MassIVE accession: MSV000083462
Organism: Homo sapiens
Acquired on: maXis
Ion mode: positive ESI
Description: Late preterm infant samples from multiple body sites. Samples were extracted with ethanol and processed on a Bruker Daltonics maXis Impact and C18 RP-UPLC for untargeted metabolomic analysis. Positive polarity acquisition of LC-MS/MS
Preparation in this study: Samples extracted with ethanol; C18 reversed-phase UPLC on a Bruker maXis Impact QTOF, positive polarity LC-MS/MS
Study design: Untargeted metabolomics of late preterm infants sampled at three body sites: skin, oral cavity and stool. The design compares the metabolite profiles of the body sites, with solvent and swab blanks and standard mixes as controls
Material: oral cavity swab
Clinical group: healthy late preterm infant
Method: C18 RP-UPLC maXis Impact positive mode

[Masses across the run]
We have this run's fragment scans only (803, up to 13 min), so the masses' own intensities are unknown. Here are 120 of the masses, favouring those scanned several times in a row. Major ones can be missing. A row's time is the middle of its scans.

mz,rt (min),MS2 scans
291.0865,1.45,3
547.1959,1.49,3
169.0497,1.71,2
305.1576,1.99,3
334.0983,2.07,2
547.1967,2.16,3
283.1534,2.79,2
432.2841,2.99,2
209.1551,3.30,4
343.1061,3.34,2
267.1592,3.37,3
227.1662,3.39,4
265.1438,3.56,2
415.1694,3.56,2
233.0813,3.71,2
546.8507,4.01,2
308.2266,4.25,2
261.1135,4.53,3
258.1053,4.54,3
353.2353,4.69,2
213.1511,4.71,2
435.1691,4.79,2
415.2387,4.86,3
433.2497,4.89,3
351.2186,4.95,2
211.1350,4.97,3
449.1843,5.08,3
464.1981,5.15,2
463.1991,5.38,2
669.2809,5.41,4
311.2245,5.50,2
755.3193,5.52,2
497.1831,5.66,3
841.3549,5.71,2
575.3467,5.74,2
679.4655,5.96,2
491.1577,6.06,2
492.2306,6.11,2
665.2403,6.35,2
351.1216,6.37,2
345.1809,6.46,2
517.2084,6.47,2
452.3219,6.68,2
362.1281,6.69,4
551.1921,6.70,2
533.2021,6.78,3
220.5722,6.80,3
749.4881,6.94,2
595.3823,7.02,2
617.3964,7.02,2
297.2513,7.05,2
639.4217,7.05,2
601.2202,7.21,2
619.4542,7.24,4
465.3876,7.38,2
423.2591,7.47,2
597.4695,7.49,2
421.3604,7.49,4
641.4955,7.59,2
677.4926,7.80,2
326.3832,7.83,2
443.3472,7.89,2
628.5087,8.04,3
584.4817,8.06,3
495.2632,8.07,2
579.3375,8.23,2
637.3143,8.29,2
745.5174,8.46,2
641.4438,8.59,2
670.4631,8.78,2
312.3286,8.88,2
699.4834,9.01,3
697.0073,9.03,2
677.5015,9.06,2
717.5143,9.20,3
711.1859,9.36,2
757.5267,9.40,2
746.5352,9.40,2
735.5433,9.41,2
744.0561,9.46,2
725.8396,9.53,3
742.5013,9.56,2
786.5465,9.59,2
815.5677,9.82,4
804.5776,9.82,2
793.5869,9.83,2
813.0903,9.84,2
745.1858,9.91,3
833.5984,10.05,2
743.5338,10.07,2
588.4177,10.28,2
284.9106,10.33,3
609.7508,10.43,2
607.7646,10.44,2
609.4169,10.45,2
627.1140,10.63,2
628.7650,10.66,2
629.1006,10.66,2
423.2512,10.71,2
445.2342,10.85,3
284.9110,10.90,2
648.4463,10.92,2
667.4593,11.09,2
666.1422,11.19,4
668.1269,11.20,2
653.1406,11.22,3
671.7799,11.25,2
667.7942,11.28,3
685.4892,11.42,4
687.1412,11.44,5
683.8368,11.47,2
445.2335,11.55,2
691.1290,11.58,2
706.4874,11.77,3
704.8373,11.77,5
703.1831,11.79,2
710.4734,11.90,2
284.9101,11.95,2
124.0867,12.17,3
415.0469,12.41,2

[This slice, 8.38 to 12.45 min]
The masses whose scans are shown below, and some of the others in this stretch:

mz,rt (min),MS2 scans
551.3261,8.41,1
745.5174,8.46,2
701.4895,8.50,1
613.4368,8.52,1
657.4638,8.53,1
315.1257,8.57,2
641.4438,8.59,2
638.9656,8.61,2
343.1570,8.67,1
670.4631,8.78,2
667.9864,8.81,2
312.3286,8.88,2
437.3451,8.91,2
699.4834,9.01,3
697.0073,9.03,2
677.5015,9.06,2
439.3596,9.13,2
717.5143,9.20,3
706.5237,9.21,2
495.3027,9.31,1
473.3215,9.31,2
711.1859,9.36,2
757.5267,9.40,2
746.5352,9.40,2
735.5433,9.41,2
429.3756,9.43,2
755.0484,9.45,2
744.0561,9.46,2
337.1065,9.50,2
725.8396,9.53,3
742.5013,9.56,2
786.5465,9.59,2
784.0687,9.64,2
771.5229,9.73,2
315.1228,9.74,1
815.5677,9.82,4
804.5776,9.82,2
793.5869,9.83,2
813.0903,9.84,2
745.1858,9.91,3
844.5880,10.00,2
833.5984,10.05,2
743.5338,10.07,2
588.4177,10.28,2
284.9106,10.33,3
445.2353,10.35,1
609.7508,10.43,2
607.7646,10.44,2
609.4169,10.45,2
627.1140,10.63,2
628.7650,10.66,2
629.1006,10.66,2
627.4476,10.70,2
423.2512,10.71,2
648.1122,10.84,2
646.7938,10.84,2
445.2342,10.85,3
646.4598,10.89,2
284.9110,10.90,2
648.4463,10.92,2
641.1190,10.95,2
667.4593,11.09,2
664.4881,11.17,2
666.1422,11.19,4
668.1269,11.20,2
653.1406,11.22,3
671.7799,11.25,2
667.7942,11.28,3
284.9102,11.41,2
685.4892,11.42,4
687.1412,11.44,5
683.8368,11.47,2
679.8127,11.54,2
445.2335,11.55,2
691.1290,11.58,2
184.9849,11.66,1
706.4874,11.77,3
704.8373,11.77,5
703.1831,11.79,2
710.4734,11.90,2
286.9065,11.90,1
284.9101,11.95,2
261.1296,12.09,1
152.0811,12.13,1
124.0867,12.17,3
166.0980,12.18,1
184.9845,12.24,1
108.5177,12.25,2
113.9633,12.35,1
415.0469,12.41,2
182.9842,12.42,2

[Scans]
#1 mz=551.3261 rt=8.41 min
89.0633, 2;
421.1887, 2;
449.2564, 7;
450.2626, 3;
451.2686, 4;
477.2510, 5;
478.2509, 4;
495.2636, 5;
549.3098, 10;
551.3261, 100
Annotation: Best ion formula, uncertain: C33H44FN2O4+. This scan alone may not settle the call.
Annotated peaks: m/z 551.3261 precursor; m/z 495.2636 C29H36FN2O4+ (loss of C4H8); m/z 477.2510 C29H34FN2O3+ (loss of C4H10O); m/z 421.1887 C25H26FN2O3+
Structure candidates for C33H43FN2O4 [M+H]+, most likely first: Cc1nc2c(cc(C3CCC(C)(C)CC3)n2C)c(-c2cc(F)c3c(c2C)CCCO3)c1C(OC(C)(C)C)C(=O)O (0.27); not listed (0.73)

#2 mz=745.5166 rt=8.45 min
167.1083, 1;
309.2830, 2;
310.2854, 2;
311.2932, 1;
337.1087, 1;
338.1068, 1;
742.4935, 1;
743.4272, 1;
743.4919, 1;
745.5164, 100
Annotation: Best ion formula, uncertain: C38H74NaO12+. This ion alone may not settle the call.

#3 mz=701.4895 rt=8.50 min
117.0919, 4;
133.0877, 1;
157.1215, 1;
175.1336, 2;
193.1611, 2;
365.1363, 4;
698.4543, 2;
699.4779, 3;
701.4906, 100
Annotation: Best ion formula, uncertain: C36H70NaO11+. This scan alone may not settle the call.
Annotated peaks: m/z 701.4906 precursor; m/z 193.1611 C13H21O+; m/z 175.1336 C9H19O3+; m/z 157.1215 C9H17O2+; m/z 133.0877 C6H13O3+; m/z 117.0919 C6H13O2+
Structure candidates for C36H70O11 [M+Na]+, most likely first: CCCCCCCCC=CCCCCCCCC(=O)OCCOCCOCCOCCOCCOCCOCCOCCOCCO (0.37); not listed (0.63)

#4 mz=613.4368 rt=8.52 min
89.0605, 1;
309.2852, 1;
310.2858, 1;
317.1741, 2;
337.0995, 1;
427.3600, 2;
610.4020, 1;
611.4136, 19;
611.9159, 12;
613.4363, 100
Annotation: Best ion formula, uncertain: C32H62NaO9+. This ion alone may not settle the call.

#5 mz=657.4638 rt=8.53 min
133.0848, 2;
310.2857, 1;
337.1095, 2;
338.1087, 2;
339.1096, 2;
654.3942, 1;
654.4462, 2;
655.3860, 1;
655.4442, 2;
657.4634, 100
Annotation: Best ion formula, uncertain: C34H66NaO10+. This scan alone may not settle the call.

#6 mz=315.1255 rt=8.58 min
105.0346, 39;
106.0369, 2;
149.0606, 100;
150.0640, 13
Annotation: Likely Diethylene glycol dibenzoate, O=C(OCCOCCOC(=O)c1ccccc1)c1ccccc1 or a close isomer (C18H18O5, [M+H]+).
Annotated peaks: m/z 149.0606 C9H9O2+; m/z 105.0346 C7H5O+
Structure candidates for C18H18O5 [M+H]+, most likely first: Diethylene glycol dibenzoate, O=C(OCCOCCOC(=O)c1ccccc1)c1ccccc1 (0.45); not listed (0.55)

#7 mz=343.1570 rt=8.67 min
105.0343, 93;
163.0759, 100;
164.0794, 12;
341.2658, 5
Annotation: [M+H]+ of C20H22O5; best candidate, uncertain: Di(propylene glycol) dibenzoate, CC(COCC(C)OC(=O)c1ccccc1)OC(=O)c1ccccc1. Likely class: Benzene and substituted derivatives.
Annotated peaks: m/z 163.0759 C10H11O2+; m/z 105.0343 C7H5O+
Structure candidates for C20H22O5 [M+H]+, most likely first: Di(propylene glycol) dibenzoate, CC(COCC(C)OC(=O)c1ccccc1)OC(=O)c1ccccc1 (0.61); 2-(2-benzoyloxypropoxy)propyl benzoate, CC(COC(=O)c1ccccc1)OCC(C)OC(=O)c1ccccc1 (0.11); 3-(3-benzoyloxypropoxy)propyl benzoate, O=C(OCCCOCCCOC(=O)c1ccccc1)c1ccccc1 (0.10); 2-(1-benzoyloxypropan-2-yloxy)propyl benzoate, CC(COC(=O)c1ccccc1)OC(C)COC(=O)c1ccccc1 (0.09); not listed (0.09)

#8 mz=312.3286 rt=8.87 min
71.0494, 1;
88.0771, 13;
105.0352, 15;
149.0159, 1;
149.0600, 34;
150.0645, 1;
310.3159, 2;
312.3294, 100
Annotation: Composition C20H42NO+; not identified further. This scan alone may not settle the call.

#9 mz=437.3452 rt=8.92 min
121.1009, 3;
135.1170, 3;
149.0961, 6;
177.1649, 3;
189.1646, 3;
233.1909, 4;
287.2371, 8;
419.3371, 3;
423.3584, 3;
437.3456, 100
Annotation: Best ion formula, uncertain: C30H45O2+.
Annotated peaks: m/z 437.3456 precursor; m/z 287.2371 C20H31O+; m/z 233.1909 C16H25O+; m/z 189.1646 C14H21+; m/z 177.1649 C13H21+; m/z 149.0961 C10H13O+; m/z 135.1170 C10H15+; m/z 121.1009 C9H13+

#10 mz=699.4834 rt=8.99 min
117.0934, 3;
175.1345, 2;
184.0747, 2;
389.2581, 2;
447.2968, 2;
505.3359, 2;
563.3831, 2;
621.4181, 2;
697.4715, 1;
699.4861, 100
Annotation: Best ion formula, uncertain: C38H69NO8P+. What was isolated is the M+1 isotope of that ion.

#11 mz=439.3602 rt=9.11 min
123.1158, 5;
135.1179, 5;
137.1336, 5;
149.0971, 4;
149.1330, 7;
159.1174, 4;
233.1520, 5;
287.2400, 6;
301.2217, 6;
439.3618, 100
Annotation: Best ion formula, uncertain: C30H47O2+.
Annotated peaks: m/z 439.3618 precursor; m/z 287.2400 C20H31O+; m/z 233.1520 C15H21O2+; m/z 159.1174 C12H15+; m/z 149.1330 C11H17+; m/z 149.0971 C10H13O+; m/z 137.1336 C10H17+; m/z 135.1179 C10H15+; m/z 123.1158 C9H15+

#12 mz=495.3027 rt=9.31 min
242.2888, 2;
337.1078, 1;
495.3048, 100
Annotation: Composition C29H45NaO3P+; not identified further. This ion alone may not settle the call.

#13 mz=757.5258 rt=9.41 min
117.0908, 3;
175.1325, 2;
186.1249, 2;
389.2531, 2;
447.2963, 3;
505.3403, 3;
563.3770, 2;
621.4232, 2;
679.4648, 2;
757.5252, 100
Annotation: Best ion formula, uncertain: C42H75N2NaO6P+. This ion alone may not settle the call.
Annotated peaks: m/z 757.5252 precursor; m/z 186.1249 C11H17NNa+; m/z 175.1325 C9H19O3+; m/z 117.0908 C6H13O2+

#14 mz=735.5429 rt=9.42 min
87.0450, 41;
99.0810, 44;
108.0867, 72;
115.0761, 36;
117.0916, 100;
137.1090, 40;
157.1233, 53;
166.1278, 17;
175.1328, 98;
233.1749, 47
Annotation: Best ion formula, uncertain: C42H76N2O6P+. This scan alone may not settle the call.
Annotated peaks: m/z 175.1328 C9H19O3+; m/z 157.1233 C9H17O2+; m/z 117.0916 C6H13O2+; m/z 115.0761 C6H11O2+; m/z 99.0810 C6H11O+; m/z 87.0450 C4H7O2+

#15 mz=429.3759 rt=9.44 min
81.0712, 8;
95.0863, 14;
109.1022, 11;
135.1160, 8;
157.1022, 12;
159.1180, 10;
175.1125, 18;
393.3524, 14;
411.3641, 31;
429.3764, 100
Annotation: C29H49O2+; most likely C29H48O2 as [M+H]+. No structure assigned.
Annotated peaks: m/z 429.3764 precursor; m/z 411.3641 C29H47O+ (loss of H2O); m/z 393.3524 C29H45+ (loss of 2 H2O); m/z 175.1125 C12H15O+; m/z 159.1180 C12H15+; m/z 157.1022 C12H13+; m/z 135.1160 C10H15+; m/z 109.1022 C8H13+; m/z 95.0863 C7H11+; m/z 81.0712 C6H9+
Structure candidates for C29H48O2 [M+H]+, most likely first: CCC(CCC(C)C1CCC2C3C(=O)C=C4CC(O)CCC4(C)C3CCC12C)C(C)C (0.12); CCC(CCC(C)C1CCC2C3C(C=O)=C4CC(O)CCC4(C)C3CCC12C)C(C)C (0.08); Stigmastane-3,6-dione, CCC(CCC(C)C1CCC2C3CC(=O)C4CC(=O)CCC4(C)C3CCC12C)C(C)C (0.04); not listed (0.76)

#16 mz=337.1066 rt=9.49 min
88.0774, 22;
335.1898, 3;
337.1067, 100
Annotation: Best ion formula, uncertain: C18H18NaO5+. This scan alone may not settle the call.

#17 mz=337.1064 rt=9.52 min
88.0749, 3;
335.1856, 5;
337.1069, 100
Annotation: Best ion formula, uncertain: C18H18NaO5+. This scan alone may not settle the call.

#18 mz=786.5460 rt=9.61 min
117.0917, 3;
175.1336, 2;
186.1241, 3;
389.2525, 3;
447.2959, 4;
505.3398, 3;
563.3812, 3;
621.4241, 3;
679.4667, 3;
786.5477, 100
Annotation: Best ion formula, uncertain: C44H78NNaO7P+. This ion alone may not settle the call.
Annotated peaks: m/z 786.5477 precursor; m/z 186.1241 C11H17NNa+; m/z 175.1336 C9H19O3+; m/z 117.0917 C6H13O2+

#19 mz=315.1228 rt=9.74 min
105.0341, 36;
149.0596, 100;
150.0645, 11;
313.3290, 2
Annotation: Likely Diethylene glycol dibenzoate, O=C(OCCOCCOC(=O)c1ccccc1)c1ccccc1 or a close isomer (C18H18O5, [M+H]+).
Annotated peaks: m/z 149.0596 C9H9O2+; m/z 105.0341 C7H5O+
Structure candidates for C18H18O5 [M+H]+, most likely first: Diethylene glycol dibenzoate, O=C(OCCOCCOC(=O)c1ccccc1)c1ccccc1 (0.45); not listed (0.55)

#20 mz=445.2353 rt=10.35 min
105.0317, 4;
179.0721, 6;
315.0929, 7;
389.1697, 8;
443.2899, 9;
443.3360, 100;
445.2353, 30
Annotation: Best ion formula, uncertain: C20H39NaO7P+. Some main peaks are unassigned, so the spectrum may be mixed.

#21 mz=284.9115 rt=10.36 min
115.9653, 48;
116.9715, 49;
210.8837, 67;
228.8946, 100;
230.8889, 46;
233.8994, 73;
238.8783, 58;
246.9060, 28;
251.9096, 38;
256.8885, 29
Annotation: Likely inorganic or metal-containing ion.

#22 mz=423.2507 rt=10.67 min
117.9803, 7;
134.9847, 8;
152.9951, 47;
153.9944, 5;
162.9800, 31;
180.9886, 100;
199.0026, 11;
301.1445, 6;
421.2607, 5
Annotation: [M+H]+ of C20H39O7P; best candidate, uncertain: dibutyl 2-dibutoxyphosphorylbutanedioate, CCCCOC(=O)CC(C(=O)OCCCC)P(=O)(OCCCC)OCCCC. This scan alone may not settle the call.
Annotated peaks: m/z 301.1445 C11H26O7P+; m/z 180.9886 C4H6O6P+; m/z 162.9800 C4H4O5P+; m/z 152.9951 C3H6O5P+; m/z 134.9847 C3H4O4P+
Structure candidates for C20H39O7P [M+H]+, most likely first: dibutyl 2-dibutoxyphosphorylbutanedioate, CCCCOC(=O)CC(C(=O)OCCCC)P(=O)(OCCCC)OCCCC (0.56); not listed (0.44)

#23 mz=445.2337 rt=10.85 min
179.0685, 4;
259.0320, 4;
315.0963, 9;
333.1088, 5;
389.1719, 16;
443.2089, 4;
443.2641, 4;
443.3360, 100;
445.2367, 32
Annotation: Best ion formula, uncertain: C20H39NaO7P+. This scan alone may not settle the call. Some main peaks are unassigned, so the spectrum may be mixed.

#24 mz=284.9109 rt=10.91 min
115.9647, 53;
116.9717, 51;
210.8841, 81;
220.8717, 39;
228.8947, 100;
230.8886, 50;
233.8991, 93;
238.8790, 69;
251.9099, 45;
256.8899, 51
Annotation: Likely inorganic or metal-containing ion.

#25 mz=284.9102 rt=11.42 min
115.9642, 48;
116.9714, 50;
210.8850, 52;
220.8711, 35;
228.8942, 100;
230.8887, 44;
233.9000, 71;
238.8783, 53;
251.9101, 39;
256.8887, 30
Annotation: Likely inorganic or metal-containing ion.

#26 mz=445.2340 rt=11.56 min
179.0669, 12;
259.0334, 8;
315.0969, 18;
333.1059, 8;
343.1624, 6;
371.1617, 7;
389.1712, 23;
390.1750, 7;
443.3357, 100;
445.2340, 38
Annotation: Best ion formula, uncertain: C20H39NaO7P+.

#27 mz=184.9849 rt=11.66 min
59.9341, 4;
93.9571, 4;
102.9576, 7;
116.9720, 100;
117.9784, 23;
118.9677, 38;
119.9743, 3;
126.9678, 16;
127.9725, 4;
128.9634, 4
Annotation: Likely inorganic or metal-containing ion.

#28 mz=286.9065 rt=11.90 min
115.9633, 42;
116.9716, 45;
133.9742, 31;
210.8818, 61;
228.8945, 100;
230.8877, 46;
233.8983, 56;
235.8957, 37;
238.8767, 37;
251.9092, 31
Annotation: Likely inorganic or metal-containing ion.

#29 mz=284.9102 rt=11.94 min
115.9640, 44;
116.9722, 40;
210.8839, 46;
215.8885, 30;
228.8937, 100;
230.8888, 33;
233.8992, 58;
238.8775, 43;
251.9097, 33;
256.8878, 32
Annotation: Likely inorganic or metal-containing ion.

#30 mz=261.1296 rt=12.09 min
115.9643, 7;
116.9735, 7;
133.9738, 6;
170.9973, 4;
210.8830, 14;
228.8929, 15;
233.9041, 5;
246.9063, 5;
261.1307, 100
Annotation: Likely inorganic or metal-containing ion.

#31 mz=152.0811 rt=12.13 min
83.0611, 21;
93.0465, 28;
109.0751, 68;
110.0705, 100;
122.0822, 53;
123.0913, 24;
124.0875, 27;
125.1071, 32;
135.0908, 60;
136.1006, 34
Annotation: C7H10N3O+; most likely C7H9N3O as [M+H]+. No structure assigned.
Annotated peaks: m/z 124.0875 C6H10N3+ (loss of CO); m/z 110.0705 C5H8N3+ (loss of C2H2O); m/z 109.0751 C6H9N2+ (loss of HNCO); m/z 93.0465 C5H5N2+ (loss of C2H5NO); m/z 83.0611 C4H7N2+ (loss of C3H3NO)
Structure candidates for C7H11N3O2 [M+H-H2O]+, most likely first: 1-Methyl-L-histidine, Cn1cnc(CC(N)C(=O)O)c1 (0.17); not listed (0.83)

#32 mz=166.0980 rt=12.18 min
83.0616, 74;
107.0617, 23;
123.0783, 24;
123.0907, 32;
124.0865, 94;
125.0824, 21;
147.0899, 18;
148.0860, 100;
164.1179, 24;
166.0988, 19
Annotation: Best ion formula, uncertain: C8H12N3O+. This scan alone may not settle the call.
Annotated peaks: m/z 166.0988 precursor; m/z 148.0860 C8H10N3+ (loss of H2O); m/z 124.0865 C6H10N3+ (loss of C2H2O); m/z 123.0907 C7H11N2+ (loss of HNCO); m/z 107.0617 C6H7N2+ (loss of C2H5NO); m/z 83.0616 C4H7N2+ (loss of C4H5NO)

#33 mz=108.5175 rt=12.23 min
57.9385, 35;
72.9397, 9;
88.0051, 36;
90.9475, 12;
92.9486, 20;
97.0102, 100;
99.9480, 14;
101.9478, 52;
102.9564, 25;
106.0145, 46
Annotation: Likely inorganic or metal-containing ion. This scan alone may not settle the call.

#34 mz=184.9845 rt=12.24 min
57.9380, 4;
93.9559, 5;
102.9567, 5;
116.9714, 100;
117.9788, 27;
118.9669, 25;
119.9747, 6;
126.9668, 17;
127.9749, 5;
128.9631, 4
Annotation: Likely inorganic or metal-containing ion.

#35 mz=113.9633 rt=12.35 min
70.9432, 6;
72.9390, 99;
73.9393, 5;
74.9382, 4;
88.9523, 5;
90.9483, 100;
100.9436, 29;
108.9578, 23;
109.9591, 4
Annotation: Likely inorganic or metal-containing ion.

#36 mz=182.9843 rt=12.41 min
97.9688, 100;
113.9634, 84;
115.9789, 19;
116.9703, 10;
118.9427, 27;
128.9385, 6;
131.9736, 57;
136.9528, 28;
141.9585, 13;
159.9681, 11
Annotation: Likely inorganic or metal-containing ion.

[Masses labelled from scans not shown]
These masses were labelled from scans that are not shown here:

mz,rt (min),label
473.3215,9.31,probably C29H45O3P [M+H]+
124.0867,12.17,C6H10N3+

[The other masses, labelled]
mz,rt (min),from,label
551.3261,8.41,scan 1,tentatively C33H44FN2O4+
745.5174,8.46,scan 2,tentatively C38H74NaO12+
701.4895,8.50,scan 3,tentatively C36H70NaO11+
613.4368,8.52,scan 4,tentatively C32H62NaO9+
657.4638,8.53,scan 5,tentatively C34H66NaO10+
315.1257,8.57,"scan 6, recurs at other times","likely Diethylene glycol dibenzoate or an isomer, C18H18O5 [M+H]+, usually a lab contaminant (perhaps background, or a peak's tail)"
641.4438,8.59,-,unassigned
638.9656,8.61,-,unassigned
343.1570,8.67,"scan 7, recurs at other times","tentatively Di(propylene glycol) dibenzoate, C20H22O5 [M+H]+, usually a lab contaminant (perhaps background, or a peak's tail)"
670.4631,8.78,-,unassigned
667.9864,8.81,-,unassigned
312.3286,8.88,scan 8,probably C20H42NO+
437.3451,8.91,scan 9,tentatively C30H45O2+
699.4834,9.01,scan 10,perhaps an isotope peak of C38H69NO8P+
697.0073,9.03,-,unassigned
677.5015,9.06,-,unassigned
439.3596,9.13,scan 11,tentatively C30H47O2+
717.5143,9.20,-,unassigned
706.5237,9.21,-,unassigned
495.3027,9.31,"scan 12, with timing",probably [M+Na]+ of the molecule that gives 473.3215 (C29H45O3P)
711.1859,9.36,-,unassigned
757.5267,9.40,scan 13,tentatively C42H75N2NaO6P+
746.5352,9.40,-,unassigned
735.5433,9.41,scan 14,tentatively C42H76N2O6P+
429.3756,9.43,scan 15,probably C29H48O2 [M+H]+
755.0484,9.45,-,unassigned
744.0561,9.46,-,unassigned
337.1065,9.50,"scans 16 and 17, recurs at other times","tentatively C18H18NaO5+ (perhaps background, or a peak's tail)"
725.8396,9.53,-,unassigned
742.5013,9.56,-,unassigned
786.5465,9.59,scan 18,tentatively C44H78NNaO7P+
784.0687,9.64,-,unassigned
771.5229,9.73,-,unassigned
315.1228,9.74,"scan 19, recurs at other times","likely Diethylene glycol dibenzoate or an isomer, C18H18O5 [M+H]+, usually a lab contaminant (perhaps background, or a peak's tail)"
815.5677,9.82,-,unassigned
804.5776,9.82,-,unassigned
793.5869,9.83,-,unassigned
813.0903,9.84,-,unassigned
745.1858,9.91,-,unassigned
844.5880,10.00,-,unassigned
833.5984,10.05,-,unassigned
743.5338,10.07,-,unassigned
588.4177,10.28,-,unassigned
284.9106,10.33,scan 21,probably an inorganic or metal-containing ion
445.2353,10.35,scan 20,tentatively C20H39NaO7P+ (the spectrum may be mixed)
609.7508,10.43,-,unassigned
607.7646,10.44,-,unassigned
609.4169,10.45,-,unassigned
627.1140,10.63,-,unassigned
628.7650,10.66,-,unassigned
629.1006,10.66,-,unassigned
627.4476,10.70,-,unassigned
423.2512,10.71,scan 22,"tentatively dibutyl 2-dibutoxyphosphorylbutanedioate, C20H39O7P [M+H]+, usually a lab contaminant"
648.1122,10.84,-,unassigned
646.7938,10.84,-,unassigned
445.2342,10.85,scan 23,tentatively C20H39NaO7P+ (the spectrum may be mixed)
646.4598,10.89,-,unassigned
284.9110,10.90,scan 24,probably an inorganic or metal-containing ion
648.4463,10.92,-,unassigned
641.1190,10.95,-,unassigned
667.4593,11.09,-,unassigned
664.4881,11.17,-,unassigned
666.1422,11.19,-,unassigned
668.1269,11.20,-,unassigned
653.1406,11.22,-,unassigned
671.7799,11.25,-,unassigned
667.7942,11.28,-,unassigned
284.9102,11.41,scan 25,probably an inorganic or metal-containing ion
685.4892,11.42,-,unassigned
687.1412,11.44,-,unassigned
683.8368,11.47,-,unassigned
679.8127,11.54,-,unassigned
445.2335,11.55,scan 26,tentatively C20H39NaO7P+
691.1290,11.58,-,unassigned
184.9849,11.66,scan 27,probably an inorganic or metal-containing ion
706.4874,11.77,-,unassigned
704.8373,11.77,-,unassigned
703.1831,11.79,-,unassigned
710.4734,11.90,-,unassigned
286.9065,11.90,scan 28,probably an inorganic or metal-containing ion
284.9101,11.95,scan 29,probably an inorganic or metal-containing ion
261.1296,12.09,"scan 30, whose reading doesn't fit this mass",unassigned
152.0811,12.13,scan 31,probably C7H9N3O [M+H]+
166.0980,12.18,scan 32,tentatively C8H12N3O+
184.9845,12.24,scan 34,probably an inorganic or metal-containing ion
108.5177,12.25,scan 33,probably an inorganic or metal-containing ion
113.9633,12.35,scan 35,probably an inorganic or metal-containing ion
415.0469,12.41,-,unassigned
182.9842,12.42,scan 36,probably an inorganic or metal-containing ion

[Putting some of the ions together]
- At 9.31 min, 2 masses probably come from one molecule, C29H45O3P: 473.3215 [M+H]+ and 495.3027 [M+Na]+.